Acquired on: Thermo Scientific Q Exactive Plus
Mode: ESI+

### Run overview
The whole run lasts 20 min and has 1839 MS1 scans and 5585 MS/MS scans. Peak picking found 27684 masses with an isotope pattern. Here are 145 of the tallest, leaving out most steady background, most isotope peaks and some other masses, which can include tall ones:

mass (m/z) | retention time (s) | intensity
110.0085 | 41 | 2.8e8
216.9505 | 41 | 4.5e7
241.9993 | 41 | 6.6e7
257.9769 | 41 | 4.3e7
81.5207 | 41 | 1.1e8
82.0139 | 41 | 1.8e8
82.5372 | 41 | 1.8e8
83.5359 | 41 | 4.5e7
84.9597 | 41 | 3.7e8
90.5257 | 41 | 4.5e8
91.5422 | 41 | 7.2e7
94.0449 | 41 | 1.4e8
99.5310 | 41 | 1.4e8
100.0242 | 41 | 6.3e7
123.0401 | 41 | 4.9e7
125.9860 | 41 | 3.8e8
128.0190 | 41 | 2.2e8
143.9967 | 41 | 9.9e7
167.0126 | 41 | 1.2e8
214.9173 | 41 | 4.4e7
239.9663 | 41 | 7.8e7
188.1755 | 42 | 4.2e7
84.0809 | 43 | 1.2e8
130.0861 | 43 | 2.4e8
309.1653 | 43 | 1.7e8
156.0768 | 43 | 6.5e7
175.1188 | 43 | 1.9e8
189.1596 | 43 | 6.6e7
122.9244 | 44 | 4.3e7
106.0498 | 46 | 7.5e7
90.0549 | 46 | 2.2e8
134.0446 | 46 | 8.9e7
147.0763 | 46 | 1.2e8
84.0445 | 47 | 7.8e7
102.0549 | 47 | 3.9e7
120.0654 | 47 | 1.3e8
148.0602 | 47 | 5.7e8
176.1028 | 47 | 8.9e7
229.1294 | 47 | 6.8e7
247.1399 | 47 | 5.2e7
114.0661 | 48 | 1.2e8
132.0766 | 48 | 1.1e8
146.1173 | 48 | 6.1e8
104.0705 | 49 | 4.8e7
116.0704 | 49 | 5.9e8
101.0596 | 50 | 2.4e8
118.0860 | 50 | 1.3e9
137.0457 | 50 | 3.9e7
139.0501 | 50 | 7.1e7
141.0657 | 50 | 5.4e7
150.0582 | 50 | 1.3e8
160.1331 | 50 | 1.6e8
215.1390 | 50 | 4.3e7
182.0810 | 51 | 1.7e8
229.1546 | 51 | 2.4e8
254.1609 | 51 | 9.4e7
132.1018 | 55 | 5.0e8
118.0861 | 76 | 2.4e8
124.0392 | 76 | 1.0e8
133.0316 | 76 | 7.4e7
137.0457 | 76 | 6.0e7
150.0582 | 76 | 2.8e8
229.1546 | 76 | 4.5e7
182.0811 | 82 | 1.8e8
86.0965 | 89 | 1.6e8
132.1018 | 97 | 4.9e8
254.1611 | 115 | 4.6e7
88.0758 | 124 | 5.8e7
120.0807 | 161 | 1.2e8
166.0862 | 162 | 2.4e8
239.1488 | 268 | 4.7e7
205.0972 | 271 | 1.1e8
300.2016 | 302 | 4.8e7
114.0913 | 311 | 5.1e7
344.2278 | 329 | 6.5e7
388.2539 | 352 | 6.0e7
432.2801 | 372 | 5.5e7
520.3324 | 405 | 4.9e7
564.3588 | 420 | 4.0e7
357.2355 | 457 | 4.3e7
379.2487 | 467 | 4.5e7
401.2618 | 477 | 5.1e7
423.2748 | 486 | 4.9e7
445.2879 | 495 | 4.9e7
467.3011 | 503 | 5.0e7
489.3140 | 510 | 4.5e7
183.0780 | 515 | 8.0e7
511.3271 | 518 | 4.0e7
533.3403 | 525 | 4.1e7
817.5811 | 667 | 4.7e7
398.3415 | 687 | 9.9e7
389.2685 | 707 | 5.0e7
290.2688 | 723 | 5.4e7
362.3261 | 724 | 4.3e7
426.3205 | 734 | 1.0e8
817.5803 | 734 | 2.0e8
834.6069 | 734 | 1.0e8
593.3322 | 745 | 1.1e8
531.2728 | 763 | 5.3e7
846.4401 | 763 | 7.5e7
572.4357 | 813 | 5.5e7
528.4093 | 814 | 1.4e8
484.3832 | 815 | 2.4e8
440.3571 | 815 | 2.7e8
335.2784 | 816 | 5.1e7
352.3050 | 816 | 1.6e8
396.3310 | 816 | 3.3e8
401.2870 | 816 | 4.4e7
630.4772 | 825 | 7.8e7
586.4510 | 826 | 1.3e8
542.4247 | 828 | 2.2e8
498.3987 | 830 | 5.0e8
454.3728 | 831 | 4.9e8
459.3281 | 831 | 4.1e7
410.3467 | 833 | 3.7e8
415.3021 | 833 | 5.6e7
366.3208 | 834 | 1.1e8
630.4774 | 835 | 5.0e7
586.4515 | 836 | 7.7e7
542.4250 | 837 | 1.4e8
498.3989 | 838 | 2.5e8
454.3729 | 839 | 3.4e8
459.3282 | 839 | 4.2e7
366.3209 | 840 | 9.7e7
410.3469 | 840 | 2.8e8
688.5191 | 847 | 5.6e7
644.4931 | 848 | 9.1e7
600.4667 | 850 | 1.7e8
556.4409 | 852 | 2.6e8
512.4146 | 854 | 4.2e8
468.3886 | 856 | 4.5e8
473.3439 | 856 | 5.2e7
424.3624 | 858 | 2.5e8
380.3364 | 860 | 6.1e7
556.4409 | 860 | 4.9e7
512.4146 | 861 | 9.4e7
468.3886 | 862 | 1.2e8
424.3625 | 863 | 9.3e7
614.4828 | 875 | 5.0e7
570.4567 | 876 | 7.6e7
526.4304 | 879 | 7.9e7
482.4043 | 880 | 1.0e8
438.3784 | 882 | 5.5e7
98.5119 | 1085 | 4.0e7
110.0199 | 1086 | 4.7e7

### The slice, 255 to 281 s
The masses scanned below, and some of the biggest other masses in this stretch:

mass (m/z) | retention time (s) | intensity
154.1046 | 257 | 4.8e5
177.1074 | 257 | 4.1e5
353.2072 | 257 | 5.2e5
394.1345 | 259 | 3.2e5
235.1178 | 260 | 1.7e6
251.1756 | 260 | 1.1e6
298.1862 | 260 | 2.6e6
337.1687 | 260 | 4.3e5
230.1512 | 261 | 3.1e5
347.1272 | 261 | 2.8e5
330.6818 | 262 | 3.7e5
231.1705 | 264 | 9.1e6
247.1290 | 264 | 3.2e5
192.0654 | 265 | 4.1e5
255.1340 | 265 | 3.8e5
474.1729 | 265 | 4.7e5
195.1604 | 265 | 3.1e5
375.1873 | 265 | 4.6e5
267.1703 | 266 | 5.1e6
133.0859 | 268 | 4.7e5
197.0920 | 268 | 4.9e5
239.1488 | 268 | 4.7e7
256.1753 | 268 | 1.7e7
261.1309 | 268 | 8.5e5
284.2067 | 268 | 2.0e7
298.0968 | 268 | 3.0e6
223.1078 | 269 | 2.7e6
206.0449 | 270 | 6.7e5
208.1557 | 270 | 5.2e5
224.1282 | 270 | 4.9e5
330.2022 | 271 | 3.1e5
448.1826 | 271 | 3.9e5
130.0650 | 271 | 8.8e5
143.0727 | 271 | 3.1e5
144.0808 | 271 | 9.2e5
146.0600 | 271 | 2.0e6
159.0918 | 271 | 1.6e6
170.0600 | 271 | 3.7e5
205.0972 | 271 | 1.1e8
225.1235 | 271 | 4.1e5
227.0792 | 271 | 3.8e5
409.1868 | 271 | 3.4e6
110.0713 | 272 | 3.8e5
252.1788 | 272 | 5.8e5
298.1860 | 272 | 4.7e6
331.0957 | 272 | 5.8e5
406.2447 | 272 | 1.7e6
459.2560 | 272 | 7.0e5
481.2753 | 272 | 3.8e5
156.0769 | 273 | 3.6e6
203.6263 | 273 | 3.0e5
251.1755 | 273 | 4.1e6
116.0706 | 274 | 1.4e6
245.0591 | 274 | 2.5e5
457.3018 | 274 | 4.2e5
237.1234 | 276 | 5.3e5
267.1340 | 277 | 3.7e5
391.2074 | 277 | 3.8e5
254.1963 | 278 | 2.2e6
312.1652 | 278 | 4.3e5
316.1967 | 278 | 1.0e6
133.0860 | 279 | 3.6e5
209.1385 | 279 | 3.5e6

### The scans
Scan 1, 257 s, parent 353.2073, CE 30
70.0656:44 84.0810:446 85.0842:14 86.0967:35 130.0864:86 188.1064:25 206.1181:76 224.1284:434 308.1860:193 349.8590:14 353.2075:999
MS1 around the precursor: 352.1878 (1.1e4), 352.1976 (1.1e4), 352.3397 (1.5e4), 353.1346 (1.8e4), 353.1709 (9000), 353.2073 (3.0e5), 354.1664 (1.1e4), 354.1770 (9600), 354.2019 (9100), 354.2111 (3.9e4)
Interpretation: Best ion formula, uncertain: C18H29N2O5+. Another ion of the same compound would help confirm this.
Peaks:
70.0656 C4H8N+
84.0810 C5H10N+
86.0967 C5H12N+
130.0864 C6H12NO2+
188.1064 C12H14NO+
206.1181 C12H16NO2+
224.1284 C12H18NO3+
308.1860 C17H26NO4+ (loss of CH3NO)
353.2075 precursor

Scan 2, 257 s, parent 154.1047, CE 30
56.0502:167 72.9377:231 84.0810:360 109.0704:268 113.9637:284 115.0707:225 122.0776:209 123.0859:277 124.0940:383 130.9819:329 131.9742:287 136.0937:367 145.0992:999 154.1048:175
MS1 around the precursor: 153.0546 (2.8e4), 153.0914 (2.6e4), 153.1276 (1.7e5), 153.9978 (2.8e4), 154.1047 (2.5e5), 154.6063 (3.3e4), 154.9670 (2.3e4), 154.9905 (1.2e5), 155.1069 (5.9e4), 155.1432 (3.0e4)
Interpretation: Precursor loses H2O to 136.0937, CH2O to 124.0940, CH4O to 122.0776.

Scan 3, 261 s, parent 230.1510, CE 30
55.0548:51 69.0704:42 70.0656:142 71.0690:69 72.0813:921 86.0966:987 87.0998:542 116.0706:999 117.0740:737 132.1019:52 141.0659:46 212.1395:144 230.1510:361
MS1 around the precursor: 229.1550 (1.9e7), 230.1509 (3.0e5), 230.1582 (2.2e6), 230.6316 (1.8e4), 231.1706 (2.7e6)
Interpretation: Fragments with one fitting formula: 132.1019 C6H14NO2+, 116.0706 C5H10NO2+, 86.0966 C5H12N+, 72.0813 C4H10N+, 70.0656 C4H8N+, 55.0548 C4H7+. The spectrum may be mixed.

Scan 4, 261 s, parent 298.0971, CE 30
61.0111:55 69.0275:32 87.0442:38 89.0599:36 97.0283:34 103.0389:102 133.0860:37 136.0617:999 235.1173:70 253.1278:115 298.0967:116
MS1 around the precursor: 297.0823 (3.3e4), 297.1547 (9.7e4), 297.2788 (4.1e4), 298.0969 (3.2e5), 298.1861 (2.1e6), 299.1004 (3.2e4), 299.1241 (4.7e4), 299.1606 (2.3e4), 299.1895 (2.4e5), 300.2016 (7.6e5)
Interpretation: Tentative: 5'-methylthioadenosine (C11H15N5O3S, [M+H]+), CSCC1OC(n2cnc3c(N)ncnc32)C(O)C1O, or a close isomer.
Peaks:
61.0111 C2H5S+
97.0283 C5H5O2+
136.0617 C5H6N5+
298.0967 precursor

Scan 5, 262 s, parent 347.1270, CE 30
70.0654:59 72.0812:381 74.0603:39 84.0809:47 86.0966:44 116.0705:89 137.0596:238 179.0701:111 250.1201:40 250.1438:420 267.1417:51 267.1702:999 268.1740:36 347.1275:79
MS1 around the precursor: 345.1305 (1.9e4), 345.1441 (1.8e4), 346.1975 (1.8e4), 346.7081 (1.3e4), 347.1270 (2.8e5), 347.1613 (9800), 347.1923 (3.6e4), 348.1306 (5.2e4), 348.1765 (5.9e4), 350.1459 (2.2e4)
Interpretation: C14H23N2O6S+; most likely C14H22N2O6S as [M+H]+. No structure assigned.
Peaks:
70.0654 C4H8N+
72.0812 C4H10N+
84.0809 C5H10N+
86.0966 C5H12N+
116.0705 C5H10NO2+
137.0596 C8H9O2+
179.0701 C10H11O3+
250.1438 C14H20NO3+ (loss of H3NO3S)
267.1702 C14H23N2O3+ (loss of SO3)
347.1275 precursor
Ranked candidates for C14H22N2O6S [M+H]+:
COc1cc(CCC(=O)NCCCCN)ccc1OS(=O)(=O)O (in silico), p=0.16
none of these, p=0.84

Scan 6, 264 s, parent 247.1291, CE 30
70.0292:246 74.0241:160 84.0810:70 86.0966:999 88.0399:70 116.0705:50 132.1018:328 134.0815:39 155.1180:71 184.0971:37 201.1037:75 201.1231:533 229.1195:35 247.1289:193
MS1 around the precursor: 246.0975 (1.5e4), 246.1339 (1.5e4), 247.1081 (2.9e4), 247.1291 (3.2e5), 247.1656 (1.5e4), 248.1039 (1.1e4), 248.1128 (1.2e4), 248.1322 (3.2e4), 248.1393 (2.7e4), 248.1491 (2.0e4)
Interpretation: C10H19N2O5+; most likely C10H18N2O5 as [M+H]+. No structure assigned.
Peaks:
70.0292 C3H4NO+
74.0241 C2H4NO2+
84.0810 C5H10N+
86.0966 C5H12N+
88.0399 C3H6NO2+
116.0705 C5H10NO2+
132.1018 C6H14NO2+
155.1180 C8H15N2O+ (loss of C2H4O4)
201.1231 C9H17N2O3+ (loss of CH2O2)
247.1289 precursor
Ranked candidates for C10H18N2O5 [M+H]+:
beta-Aspartylleucine, CC(C)CC(NC(=O)CC(N)C(=O)O)C(=O)O, p=0.43
Asp-Ile, CCC(C)C(NC(=O)C(N)CC(=O)O)C(=O)O, p=0.03
none of these, p=0.54

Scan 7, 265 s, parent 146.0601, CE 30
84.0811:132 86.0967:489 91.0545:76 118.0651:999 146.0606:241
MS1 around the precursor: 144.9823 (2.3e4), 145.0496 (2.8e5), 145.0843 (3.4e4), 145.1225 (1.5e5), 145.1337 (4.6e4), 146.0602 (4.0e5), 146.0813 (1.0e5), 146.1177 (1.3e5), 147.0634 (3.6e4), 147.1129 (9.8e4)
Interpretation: The ion is C9H8NO+.
Peaks:
91.0545 C7H7+ (loss of C2HNO)
118.0651 C8H8N+ (loss of CO)
146.0606 precursor

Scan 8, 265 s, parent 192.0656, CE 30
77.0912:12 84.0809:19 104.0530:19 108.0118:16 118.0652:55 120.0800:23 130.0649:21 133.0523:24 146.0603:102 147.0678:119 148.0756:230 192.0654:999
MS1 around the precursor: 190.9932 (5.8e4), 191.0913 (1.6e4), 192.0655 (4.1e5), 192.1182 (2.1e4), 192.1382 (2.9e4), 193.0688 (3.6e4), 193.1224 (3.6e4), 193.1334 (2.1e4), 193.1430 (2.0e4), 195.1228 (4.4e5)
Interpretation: C10H10NO3+; most likely C10H9NO3 as [M+H]+. No structure assigned.
Peaks:
118.0652 C8H8N+ (loss of C2H2O3)
120.0800 C8H10N+ (loss of C2O3)
130.0649 C9H8N+ (loss of CH2O3)
133.0523 C8H7NO+•
146.0603 C9H8NO+ (loss of CH2O2)
147.0678 C9H9NO+•
148.0756 C9H10NO+ (loss of CO2)
192.0654 precursor

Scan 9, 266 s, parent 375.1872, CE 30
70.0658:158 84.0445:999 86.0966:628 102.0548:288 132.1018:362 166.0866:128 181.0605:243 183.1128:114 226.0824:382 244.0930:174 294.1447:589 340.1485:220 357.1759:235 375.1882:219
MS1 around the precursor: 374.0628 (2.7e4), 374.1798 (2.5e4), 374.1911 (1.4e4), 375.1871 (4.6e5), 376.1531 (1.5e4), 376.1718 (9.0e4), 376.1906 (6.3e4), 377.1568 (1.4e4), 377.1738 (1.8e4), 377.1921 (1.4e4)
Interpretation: C15H27N4O7+; most likely C15H26N4O7 as [M+H]+. No structure assigned.
Peaks:
70.0658 C4H8N+
84.0445 C4H6NO+
86.0966 C5H12N+
102.0548 C4H8NO2+
132.1018 C6H14NO2+
166.0866 C9H12NO2+
181.0605 C8H9N2O3+
183.1128 C9H15N2O2+
226.0824 C9H12N3O4+
244.0930 C9H14N3O5+
294.1447 C14H20N3O4+
357.1759 C15H25N4O6+ (loss of H2O)
375.1882 precursor

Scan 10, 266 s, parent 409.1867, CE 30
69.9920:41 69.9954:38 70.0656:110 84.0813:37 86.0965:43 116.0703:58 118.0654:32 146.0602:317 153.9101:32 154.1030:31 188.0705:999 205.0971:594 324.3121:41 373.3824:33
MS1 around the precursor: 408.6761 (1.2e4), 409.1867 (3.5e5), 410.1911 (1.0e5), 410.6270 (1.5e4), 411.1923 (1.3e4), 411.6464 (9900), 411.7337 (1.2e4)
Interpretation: The ion is C22H25N4O4+.
Peaks:
69.9920 C2NO2+
70.0656 C4H8N+
86.0965 C5H12N+
116.0703 C5H10NO2+
146.0602 C9H8NO+
188.0705 C11H10NO2+
205.0971 C11H13N2O2+

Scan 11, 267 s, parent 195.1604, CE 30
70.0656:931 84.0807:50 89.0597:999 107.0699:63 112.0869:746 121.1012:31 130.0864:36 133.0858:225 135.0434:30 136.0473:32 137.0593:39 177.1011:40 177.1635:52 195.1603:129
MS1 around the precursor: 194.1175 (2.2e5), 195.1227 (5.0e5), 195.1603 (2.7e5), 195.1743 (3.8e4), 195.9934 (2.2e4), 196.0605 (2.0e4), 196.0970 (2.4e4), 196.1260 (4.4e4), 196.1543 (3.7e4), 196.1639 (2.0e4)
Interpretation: Best ion formula, uncertain: C10H19N4+. This spectrum alone may not be enough to confirm it. The spectrum may be mixed.
Peaks:
70.0656 C4H8N+
84.0807 C5H10N+
112.0869 C5H10N3+ (loss of C5H9N)
195.1603 precursor

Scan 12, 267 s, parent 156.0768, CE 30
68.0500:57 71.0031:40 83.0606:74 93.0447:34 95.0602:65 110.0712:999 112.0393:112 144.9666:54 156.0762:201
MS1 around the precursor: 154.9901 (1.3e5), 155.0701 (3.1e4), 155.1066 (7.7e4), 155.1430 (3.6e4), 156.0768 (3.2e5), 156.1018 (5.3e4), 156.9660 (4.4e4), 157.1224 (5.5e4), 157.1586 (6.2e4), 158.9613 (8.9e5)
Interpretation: [M+H]+ of C6H9N3O2, probably histidine, NC(Cc1c[nH]cn1)C(=O)O.
Peaks:
68.0500 C4H6N+ (loss of C2H4N2O2)
83.0606 C4H7N2+ (*Cc1c[nH]cn1)
95.0602 C5H7N2+ (loss of CH3NO2)
110.0712 C5H8N3+ histidine immonium
112.0393 C5H6NO2+ (loss of CH4N2)
156.0762 precursor
Ranked candidates for C6H9N3O2 [M+H]+:
histidine, NC(Cc1c[nH]cn1)C(=O)O, p=0.88
none of these, p=0.12

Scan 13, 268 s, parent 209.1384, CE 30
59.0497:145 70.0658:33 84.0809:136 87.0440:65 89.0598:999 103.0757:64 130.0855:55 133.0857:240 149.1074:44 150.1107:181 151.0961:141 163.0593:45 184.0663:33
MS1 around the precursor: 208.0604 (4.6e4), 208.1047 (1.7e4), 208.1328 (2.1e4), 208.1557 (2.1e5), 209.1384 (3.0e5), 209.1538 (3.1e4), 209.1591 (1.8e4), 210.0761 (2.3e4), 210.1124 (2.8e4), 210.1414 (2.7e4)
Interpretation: Fragments with one fitting formula: 103.0757 C5H11O2+, 89.0598 C4H9O2+, 84.0809 C5H10N+, 59.0497 C3H7O+.

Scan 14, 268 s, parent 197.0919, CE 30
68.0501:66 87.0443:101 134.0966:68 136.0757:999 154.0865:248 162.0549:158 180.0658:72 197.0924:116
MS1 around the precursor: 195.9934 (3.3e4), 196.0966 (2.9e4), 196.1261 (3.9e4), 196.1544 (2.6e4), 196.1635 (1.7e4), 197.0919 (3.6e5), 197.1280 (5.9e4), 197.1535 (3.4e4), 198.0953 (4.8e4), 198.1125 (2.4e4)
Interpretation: C9H13N2O3+; most likely C9H12N2O3 as [M+H]+. No structure assigned.
Peaks:
68.0501 C4H6N+
87.0443 C4H7O2+
136.0757 C8H10NO+ (loss of CH3NO2)
154.0865 C8H12NO2+ (loss of HNCO)
162.0549 C9H8NO2+ (loss of H2O + NH3)
180.0658 C9H10NO3+ (loss of NH3)
197.0924 precursor
Ranked candidates for C9H12N2O3 [M+H]+:
NC(=O)c1ccn(CCCC(=O)O)c1 (in silico), p=0.10
NC(=O)c1cccn1CCCC(=O)O (in silico), p=0.04
none of these, p=0.86

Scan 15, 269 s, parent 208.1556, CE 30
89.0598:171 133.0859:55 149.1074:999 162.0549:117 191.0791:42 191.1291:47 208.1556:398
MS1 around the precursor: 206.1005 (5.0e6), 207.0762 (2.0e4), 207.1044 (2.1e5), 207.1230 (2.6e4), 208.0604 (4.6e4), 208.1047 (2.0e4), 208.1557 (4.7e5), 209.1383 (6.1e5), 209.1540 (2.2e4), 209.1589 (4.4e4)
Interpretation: Best ion formula, uncertain: C10H18N5+. This spectrum alone may not be enough to confirm it.
Peaks:
149.1074 C9H13N2+ (loss of CH5N3)
191.1291 C10H15N4+ (loss of NH3)
208.1556 precursor
Ranked candidates for C10H17N5 [M+H]+:
2-[4-(pyridin-2-ylamino)butyl]guanidine, NC(N)=NCCCCNc1ccccn1, p=0.12
none of these, p=0.88

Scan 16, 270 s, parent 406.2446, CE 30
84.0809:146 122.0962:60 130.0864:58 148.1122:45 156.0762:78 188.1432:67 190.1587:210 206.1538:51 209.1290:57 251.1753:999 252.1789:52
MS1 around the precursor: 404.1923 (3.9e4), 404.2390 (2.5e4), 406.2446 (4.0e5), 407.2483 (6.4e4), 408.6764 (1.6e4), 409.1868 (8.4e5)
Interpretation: Best ion formula, uncertain: C20H32N5O4+.
Peaks:
84.0809 C5H10N+
122.0962 C8H12N+
130.0864 C6H12NO2+
148.1122 C10H14N+
156.0762 C6H10N3O2+
188.1432 C13H18N+
190.1587 C13H20N+
206.1538 C13H20NO+
209.1290 C11H17N2O2+
251.1753 C14H23N2O2+

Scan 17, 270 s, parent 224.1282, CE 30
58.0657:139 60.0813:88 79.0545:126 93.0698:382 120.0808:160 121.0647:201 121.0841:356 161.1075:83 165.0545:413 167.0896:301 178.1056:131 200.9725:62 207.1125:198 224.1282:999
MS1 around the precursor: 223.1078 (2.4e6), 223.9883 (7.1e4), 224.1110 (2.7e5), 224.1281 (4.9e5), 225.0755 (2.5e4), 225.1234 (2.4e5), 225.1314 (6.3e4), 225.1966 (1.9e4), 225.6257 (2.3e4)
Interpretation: The ion is C12H18NO3+. A better scan would help confirm this.
Peaks:
58.0657 C3H8N+
60.0813 C3H10N+
79.0545 C6H7+
93.0698 C7H9+
120.0808 C8H10N+
121.0647 C8H9O+
165.0545 C9H9O3+ (loss of C3H9N)
224.1282 precursor

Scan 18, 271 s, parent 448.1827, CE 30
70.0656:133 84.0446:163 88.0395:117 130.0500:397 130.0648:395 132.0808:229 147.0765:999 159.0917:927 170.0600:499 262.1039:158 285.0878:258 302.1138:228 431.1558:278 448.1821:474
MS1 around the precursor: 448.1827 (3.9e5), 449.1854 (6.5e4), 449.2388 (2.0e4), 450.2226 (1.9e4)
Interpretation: [M+H]+ of C20H25N5O7; probably NC(=O)CCC(NC(=O)C(CC(=O)O)NC(=O)C(N)Cc1c[nH]c2ccccc12)C(=O)O or a near isomer.
Peaks:
70.0656 C4H8N+
84.0446 C4H6NO+
88.0395 C3H6NO2+
130.0500 C5H8NO3+
130.0648 C9H8N+
132.0808 C9H10N+
147.0765 C5H11N2O3+
159.0917 C10H11N2+
170.0600 C11H8NO+
262.1039 C9H16N3O6+
285.0878 C15H13N2O4+
302.1138 C15H16N3O4+
431.1558 C20H23N4O7+ (loss of NH3)
448.1821 precursor

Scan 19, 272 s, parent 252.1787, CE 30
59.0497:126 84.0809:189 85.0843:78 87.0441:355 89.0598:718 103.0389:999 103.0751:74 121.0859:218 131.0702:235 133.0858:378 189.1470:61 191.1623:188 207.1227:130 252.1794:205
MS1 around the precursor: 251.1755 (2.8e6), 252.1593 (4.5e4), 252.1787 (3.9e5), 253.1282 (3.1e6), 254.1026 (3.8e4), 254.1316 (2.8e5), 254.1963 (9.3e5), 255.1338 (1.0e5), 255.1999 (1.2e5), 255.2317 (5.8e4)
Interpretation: Fragments with one fitting formula: 121.0859 C5H13O3+, 103.0751 C5H11O2+, 89.0598 C4H9O2+, 84.0809 C5H10N+.

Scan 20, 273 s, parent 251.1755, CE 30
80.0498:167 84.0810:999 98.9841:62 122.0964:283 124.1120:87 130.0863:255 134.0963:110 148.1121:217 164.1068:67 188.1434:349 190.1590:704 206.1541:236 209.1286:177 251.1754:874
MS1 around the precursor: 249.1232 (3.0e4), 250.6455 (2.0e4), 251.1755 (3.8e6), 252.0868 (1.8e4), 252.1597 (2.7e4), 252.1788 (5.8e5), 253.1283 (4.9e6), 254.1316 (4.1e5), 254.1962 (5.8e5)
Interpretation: Best ion formula, uncertain: C14H23N2O2+.
Peaks:
80.0498 C5H6N+
84.0810 C5H10N+
122.0964 C8H12N+
124.1120 C8H14N+
130.0863 C6H12NO2+
134.0963 C9H12N+
148.1121 C10H14N+
164.1068 C10H14NO+ (loss of C4H9NO)
188.1434 C13H18N+ (loss of CH5NO2)
190.1590 C13H20N+ (loss of CH3NO2)
206.1541 C13H20NO+ (loss of CH3NO)
209.1286 C11H17N2O2+ (loss of C3H6)
251.1754 precursor

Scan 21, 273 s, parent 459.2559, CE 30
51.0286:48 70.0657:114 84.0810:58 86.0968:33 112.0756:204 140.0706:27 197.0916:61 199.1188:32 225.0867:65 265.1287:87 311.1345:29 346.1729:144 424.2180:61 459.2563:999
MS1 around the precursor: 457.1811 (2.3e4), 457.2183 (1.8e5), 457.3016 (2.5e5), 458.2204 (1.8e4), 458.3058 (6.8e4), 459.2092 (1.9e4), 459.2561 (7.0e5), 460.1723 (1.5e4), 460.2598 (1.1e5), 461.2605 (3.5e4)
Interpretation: C19H35N6O7+; most likely C19H34N6O7 as [M+H]+. No structure assigned.
Peaks:
70.0657 C4H8N+
84.0810 C5H10N+
86.0968 C5H12N+
112.0756 C6H10NO+
140.0706 C7H10NO2+
197.0916 C9H13N2O3+
199.1188 C8H15N4O2+
225.0867 C10H13N2O4+
311.1345 C13H19N4O5+
346.1729 C13H24N5O6+
424.2180 C19H30N5O6+ (loss of H2O + NH3)
459.2563 precursor

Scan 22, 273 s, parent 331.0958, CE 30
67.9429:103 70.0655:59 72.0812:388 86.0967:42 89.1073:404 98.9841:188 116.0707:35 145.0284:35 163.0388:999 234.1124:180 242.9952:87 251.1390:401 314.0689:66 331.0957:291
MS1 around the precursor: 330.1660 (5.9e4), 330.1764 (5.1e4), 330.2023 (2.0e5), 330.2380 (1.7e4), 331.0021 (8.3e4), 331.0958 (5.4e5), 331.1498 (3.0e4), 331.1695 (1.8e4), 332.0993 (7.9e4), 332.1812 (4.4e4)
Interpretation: C13H19N2O6S+; most likely C13H18N2O6S as [M+H]+. No structure assigned.
Peaks:
70.0655 C4H8N+
72.0812 C4H10N+
86.0967 C5H12N+
89.1073 C4H13N2+
163.0388 C9H7O3+
234.1124 C13H16NO3+ (loss of H3NO3S)
242.9952 C9H7O6S+ (loss of C4H12N2)
251.1390 C13H19N2O3+ (loss of SO3)
314.0689 C13H16NO6S+ (loss of NH3)
331.0957 precursor
Ranked candidates for C13H18N2O6S [M+H]+:
NCCCCN=C(O)C=Cc1ccc(O)c(OS(=O)(=O)O)c1, p=0.27
none of these, p=0.73

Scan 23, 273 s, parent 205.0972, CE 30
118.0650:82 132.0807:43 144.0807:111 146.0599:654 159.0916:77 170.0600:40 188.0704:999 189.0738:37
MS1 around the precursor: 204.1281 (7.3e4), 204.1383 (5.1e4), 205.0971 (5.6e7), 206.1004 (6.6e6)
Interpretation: Level 2: Tryptophan | C11H12N2O2 | [M+H]+ | NC(Cc1c[nH]c2ccccc12)C(=O)O Alternative with the same formula: O=C(O)CNCc1c[nH]c2ccccc12.
Peaks:
118.0650 C8H8N+ (loss of C3H5NO2)
132.0807 C9H10N+ (loss of C2H3NO2)
144.0807 C10H10N+ (loss of CH3NO2)
146.0599 C9H8NO+ (loss of C2H5NO)
159.0916 C10H11N2+ (loss of CH2O2)
170.0600 C11H8NO+ (loss of H2O + NH3)
188.0704 C11H10NO2+ (loss of NH3)

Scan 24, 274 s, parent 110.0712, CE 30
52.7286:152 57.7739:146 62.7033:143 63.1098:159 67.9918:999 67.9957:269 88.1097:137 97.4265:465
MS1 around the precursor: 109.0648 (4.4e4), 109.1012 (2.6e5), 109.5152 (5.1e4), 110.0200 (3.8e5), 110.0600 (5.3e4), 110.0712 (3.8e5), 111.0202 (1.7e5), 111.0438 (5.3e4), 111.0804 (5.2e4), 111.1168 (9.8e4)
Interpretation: Elutes with scan 12, whose fragments include this mass, so it may be a piece broken off in the ion source. Going by this scan only: Best ion formula, uncertain: C5H8N3+. Much of the strong signal is not assigned to this ion. The spectrum may be mixed.

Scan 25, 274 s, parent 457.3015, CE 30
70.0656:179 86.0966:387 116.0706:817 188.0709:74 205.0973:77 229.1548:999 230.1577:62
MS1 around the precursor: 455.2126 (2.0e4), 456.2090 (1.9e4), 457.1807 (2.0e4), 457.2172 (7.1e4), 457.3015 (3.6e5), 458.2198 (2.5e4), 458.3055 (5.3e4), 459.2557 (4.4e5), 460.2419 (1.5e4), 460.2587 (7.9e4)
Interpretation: The ion is C22H41N4O6+.
Peaks:
70.0656 C4H8N+
86.0966 C5H12N+
116.0706 C5H10NO2+
188.0709 C11H10NO2+
205.0973 C11H13N2O2+
229.1548 C11H21N2O3+

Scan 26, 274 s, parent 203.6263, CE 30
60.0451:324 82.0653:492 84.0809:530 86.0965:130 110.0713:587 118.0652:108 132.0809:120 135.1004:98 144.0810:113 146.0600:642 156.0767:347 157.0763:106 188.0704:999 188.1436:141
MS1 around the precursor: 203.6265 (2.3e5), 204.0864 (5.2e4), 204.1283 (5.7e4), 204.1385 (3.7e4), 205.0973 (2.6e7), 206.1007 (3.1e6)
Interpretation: Unassigned. The spectrum may be mixed.

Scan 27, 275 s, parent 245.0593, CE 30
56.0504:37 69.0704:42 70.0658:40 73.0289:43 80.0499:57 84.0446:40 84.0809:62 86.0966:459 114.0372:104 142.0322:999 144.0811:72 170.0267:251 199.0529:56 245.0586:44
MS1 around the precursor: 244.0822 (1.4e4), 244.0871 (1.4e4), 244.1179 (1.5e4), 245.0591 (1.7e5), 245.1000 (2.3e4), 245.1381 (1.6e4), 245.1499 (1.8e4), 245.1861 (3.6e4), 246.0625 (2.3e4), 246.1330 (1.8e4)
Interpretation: C9H13N2O4S+; most likely C9H12N2O4S as [M+H]+. No structure assigned.
Peaks:
69.0704 C5H9+
73.0289 C3H5O2+
80.0499 C5H6N+
84.0446 C4H6NO+
84.0809 C5H10N+
114.0372 C5H8NS+
142.0322 C6H8NOS+
170.0267 C7H8NO2S+ (loss of C2H5NO2)
199.0529 C8H11N2O2S+ (loss of CH2O2)
245.0586 precursor
Ranked candidates for C9H12N2O4S [M+H]+:
O=C(O)CNC(=O)C1CSC2CCC(=O)N21 (in silico), p=0.13
Cc1sc(=O)n(CC(=O)NCC(=O)O)c1C, p=0.06
none of these, p=0.81

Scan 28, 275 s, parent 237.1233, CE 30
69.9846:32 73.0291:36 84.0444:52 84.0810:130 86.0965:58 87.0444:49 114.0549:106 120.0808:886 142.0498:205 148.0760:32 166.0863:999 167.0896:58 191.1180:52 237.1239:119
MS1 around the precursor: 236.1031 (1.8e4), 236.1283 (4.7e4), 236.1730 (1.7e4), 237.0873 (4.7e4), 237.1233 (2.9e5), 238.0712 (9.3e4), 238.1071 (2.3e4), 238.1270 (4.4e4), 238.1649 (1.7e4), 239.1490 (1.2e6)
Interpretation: C12H17N2O3+; most likely C12H16N2O3 as [M+H]+. No structure assigned.
Peaks:
84.0444 C4H6NO+
84.0810 C5H10N+
86.0965 C5H12N+
87.0444 C4H7O2+
114.0549 C5H8NO2+
120.0808 C8H10N+
142.0498 C6H8NO3+ (loss of C6H9N)
166.0863 C9H12NO2+ (loss of C3H5NO)
191.1180 C11H15N2O+ (loss of CH2O2)
237.1239 precursor
Ranked candidates for C12H16N2O3 [M+H]+:
Ala-phe, CC(N)C(=O)NC(Cc1ccccc1)C(=O)O, p=0.30
none of these, p=0.70

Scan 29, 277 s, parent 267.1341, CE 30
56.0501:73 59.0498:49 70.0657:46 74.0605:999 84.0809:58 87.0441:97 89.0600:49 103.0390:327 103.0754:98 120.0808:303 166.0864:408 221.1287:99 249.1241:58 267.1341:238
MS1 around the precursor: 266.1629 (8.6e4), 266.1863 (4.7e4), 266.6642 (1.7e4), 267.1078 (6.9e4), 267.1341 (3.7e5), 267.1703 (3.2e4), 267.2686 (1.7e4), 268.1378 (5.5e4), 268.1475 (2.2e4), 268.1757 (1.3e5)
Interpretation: Level 3: C13H18N2O4 | [M+H]+ | H-Thr-Phe-OH or isomer | CC(O)C(N)C(=O)NC(Cc1ccccc1)C(=O)O.
Peaks:
56.0501 C3H6N+
70.0657 C4H8N+
74.0605 C3H8NO+
84.0809 C5H10N+
120.0808 C8H10N+
166.0864 C9H12NO2+
221.1287 C12H17N2O2+ (loss of CH2O2)
249.1241 C13H17N2O3+ (loss of H2O)
267.1341 precursor

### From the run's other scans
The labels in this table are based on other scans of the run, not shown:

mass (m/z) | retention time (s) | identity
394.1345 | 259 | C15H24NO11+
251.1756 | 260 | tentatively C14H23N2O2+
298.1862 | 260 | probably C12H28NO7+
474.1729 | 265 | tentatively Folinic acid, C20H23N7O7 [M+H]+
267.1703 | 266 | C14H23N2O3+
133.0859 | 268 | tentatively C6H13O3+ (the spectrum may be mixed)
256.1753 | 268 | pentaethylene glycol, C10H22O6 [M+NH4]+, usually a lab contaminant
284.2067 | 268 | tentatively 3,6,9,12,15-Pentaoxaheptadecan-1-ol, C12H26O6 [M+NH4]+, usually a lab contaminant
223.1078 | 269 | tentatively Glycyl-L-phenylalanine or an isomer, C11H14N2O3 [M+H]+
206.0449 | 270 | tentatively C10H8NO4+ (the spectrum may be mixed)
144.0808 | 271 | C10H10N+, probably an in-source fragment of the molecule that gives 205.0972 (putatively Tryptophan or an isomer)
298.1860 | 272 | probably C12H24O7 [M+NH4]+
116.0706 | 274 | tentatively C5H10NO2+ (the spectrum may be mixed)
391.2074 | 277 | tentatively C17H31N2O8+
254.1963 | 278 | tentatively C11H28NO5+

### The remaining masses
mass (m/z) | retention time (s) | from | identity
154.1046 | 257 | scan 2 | no label
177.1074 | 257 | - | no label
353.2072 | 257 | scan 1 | tentatively C18H29N2O5+
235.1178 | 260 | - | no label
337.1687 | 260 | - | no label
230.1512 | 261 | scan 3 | no label
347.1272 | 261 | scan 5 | probably C14H22N2O6S [M+H]+
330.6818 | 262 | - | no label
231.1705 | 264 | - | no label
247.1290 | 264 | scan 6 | probably C10H18N2O5 [M+H]+
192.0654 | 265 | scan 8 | probably C10H9NO3 [M+H]+
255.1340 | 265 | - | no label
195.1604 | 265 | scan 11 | tentatively C10H19N4+ (the spectrum may be mixed)
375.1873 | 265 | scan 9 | probably C15H26N4O7 [M+H]+
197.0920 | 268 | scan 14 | probably C9H12N2O3 [M+H]+
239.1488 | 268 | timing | probably [M+H]+ of the molecule that gives 256.1753 (pentaethylene glycol), usually a lab contaminant
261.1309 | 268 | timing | probably [M+Na]+ of the molecule that gives 256.1753 (pentaethylene glycol), usually a lab contaminant
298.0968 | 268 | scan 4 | tentatively 5'-methylthioadenosine or an isomer, C11H15N5O3S [M+H]+
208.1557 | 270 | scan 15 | tentatively C10H18N5+
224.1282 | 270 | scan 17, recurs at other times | probably C12H18NO3+ (perhaps background, or a peak's tail)
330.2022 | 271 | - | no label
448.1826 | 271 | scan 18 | likely NC(=O)CCC(NC(=O)C(CC(=O)O)NC(=O)C(N)Cc1c[nH]c2ccccc12)C(=O)O or an isomer, C20H25N5O7 [M+H]+
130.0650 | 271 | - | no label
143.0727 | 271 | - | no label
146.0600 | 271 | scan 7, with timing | C9H8NO+, probably an in-source fragment of the molecule that gives 205.0972 (putatively Tryptophan or an isomer)
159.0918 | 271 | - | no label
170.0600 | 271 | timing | probably an in-source fragment of the molecule that gives 448.1826 (C20H25N5O7)
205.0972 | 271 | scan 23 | putatively Tryptophan or an isomer, C11H12N2O2 [M+H]+
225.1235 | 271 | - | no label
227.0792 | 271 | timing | probably [M+Na]+ of the molecule that gives 205.0972 (putatively Tryptophan or an isomer)
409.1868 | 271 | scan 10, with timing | probably [2M+H]+ of the molecule that gives 205.0972 (putatively Tryptophan or an isomer)
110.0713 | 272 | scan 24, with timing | C5H8N3+, probably an in-source fragment of the molecule that gives 156.0769 (likely histidine)
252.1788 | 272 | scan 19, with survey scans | probably an isotope peak of 251.1755
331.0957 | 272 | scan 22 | probably C13H18N2O6S [M+H]+
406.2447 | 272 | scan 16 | tentatively C20H32N5O4+
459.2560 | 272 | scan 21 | probably C19H34N6O7 [M+H]+
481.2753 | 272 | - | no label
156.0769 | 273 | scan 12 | likely histidine, C6H9N3O2 [M+H]+
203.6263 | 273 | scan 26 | no label
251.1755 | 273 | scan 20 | tentatively C14H23N2O2+
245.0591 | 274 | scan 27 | probably C9H12N2O4S [M+H]+
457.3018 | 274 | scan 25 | C22H41N4O6+
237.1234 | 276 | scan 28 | probably C12H16N2O3 [M+H]+
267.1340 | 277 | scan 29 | tentatively H-Thr-Phe-OH or an isomer, C13H18N2O4 [M+H]+
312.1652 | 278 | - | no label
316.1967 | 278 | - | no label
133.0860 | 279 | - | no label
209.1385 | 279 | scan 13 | no label

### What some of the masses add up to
- At 268 s, 3 masses probably come from one molecule, pentaethylene glycol (C10H22O6), usually a lab contaminant: 256.1753 [M+NH4]+, 239.1488 [M+H]+ and 261.1309 [M+Na]+.
- At 271 s, 2 masses probably come from one molecule, likely NC(=O)CCC(NC(=O)C(CC(=O)O)NC(=O)C(N)Cc1c[nH]c2ccccc12)C(=O)O or an isomer (C20H25N5O7): 448.1826 [M+H]+ and 170.0600 fragment.
- At 271 s, 5 masses probably come from one molecule, putatively Tryptophan or an isomer (C11H12N2O2): 205.0972 [M+H]+, 227.0792 [M+Na]+, 409.1868 [2M+H]+, 144.0808 fragment and 146.0600 fragment.
- At 273 s, 2 masses probably come from one molecule, likely histidine (C6H9N3O2): 156.0769 [M+H]+ and 110.0713 fragment.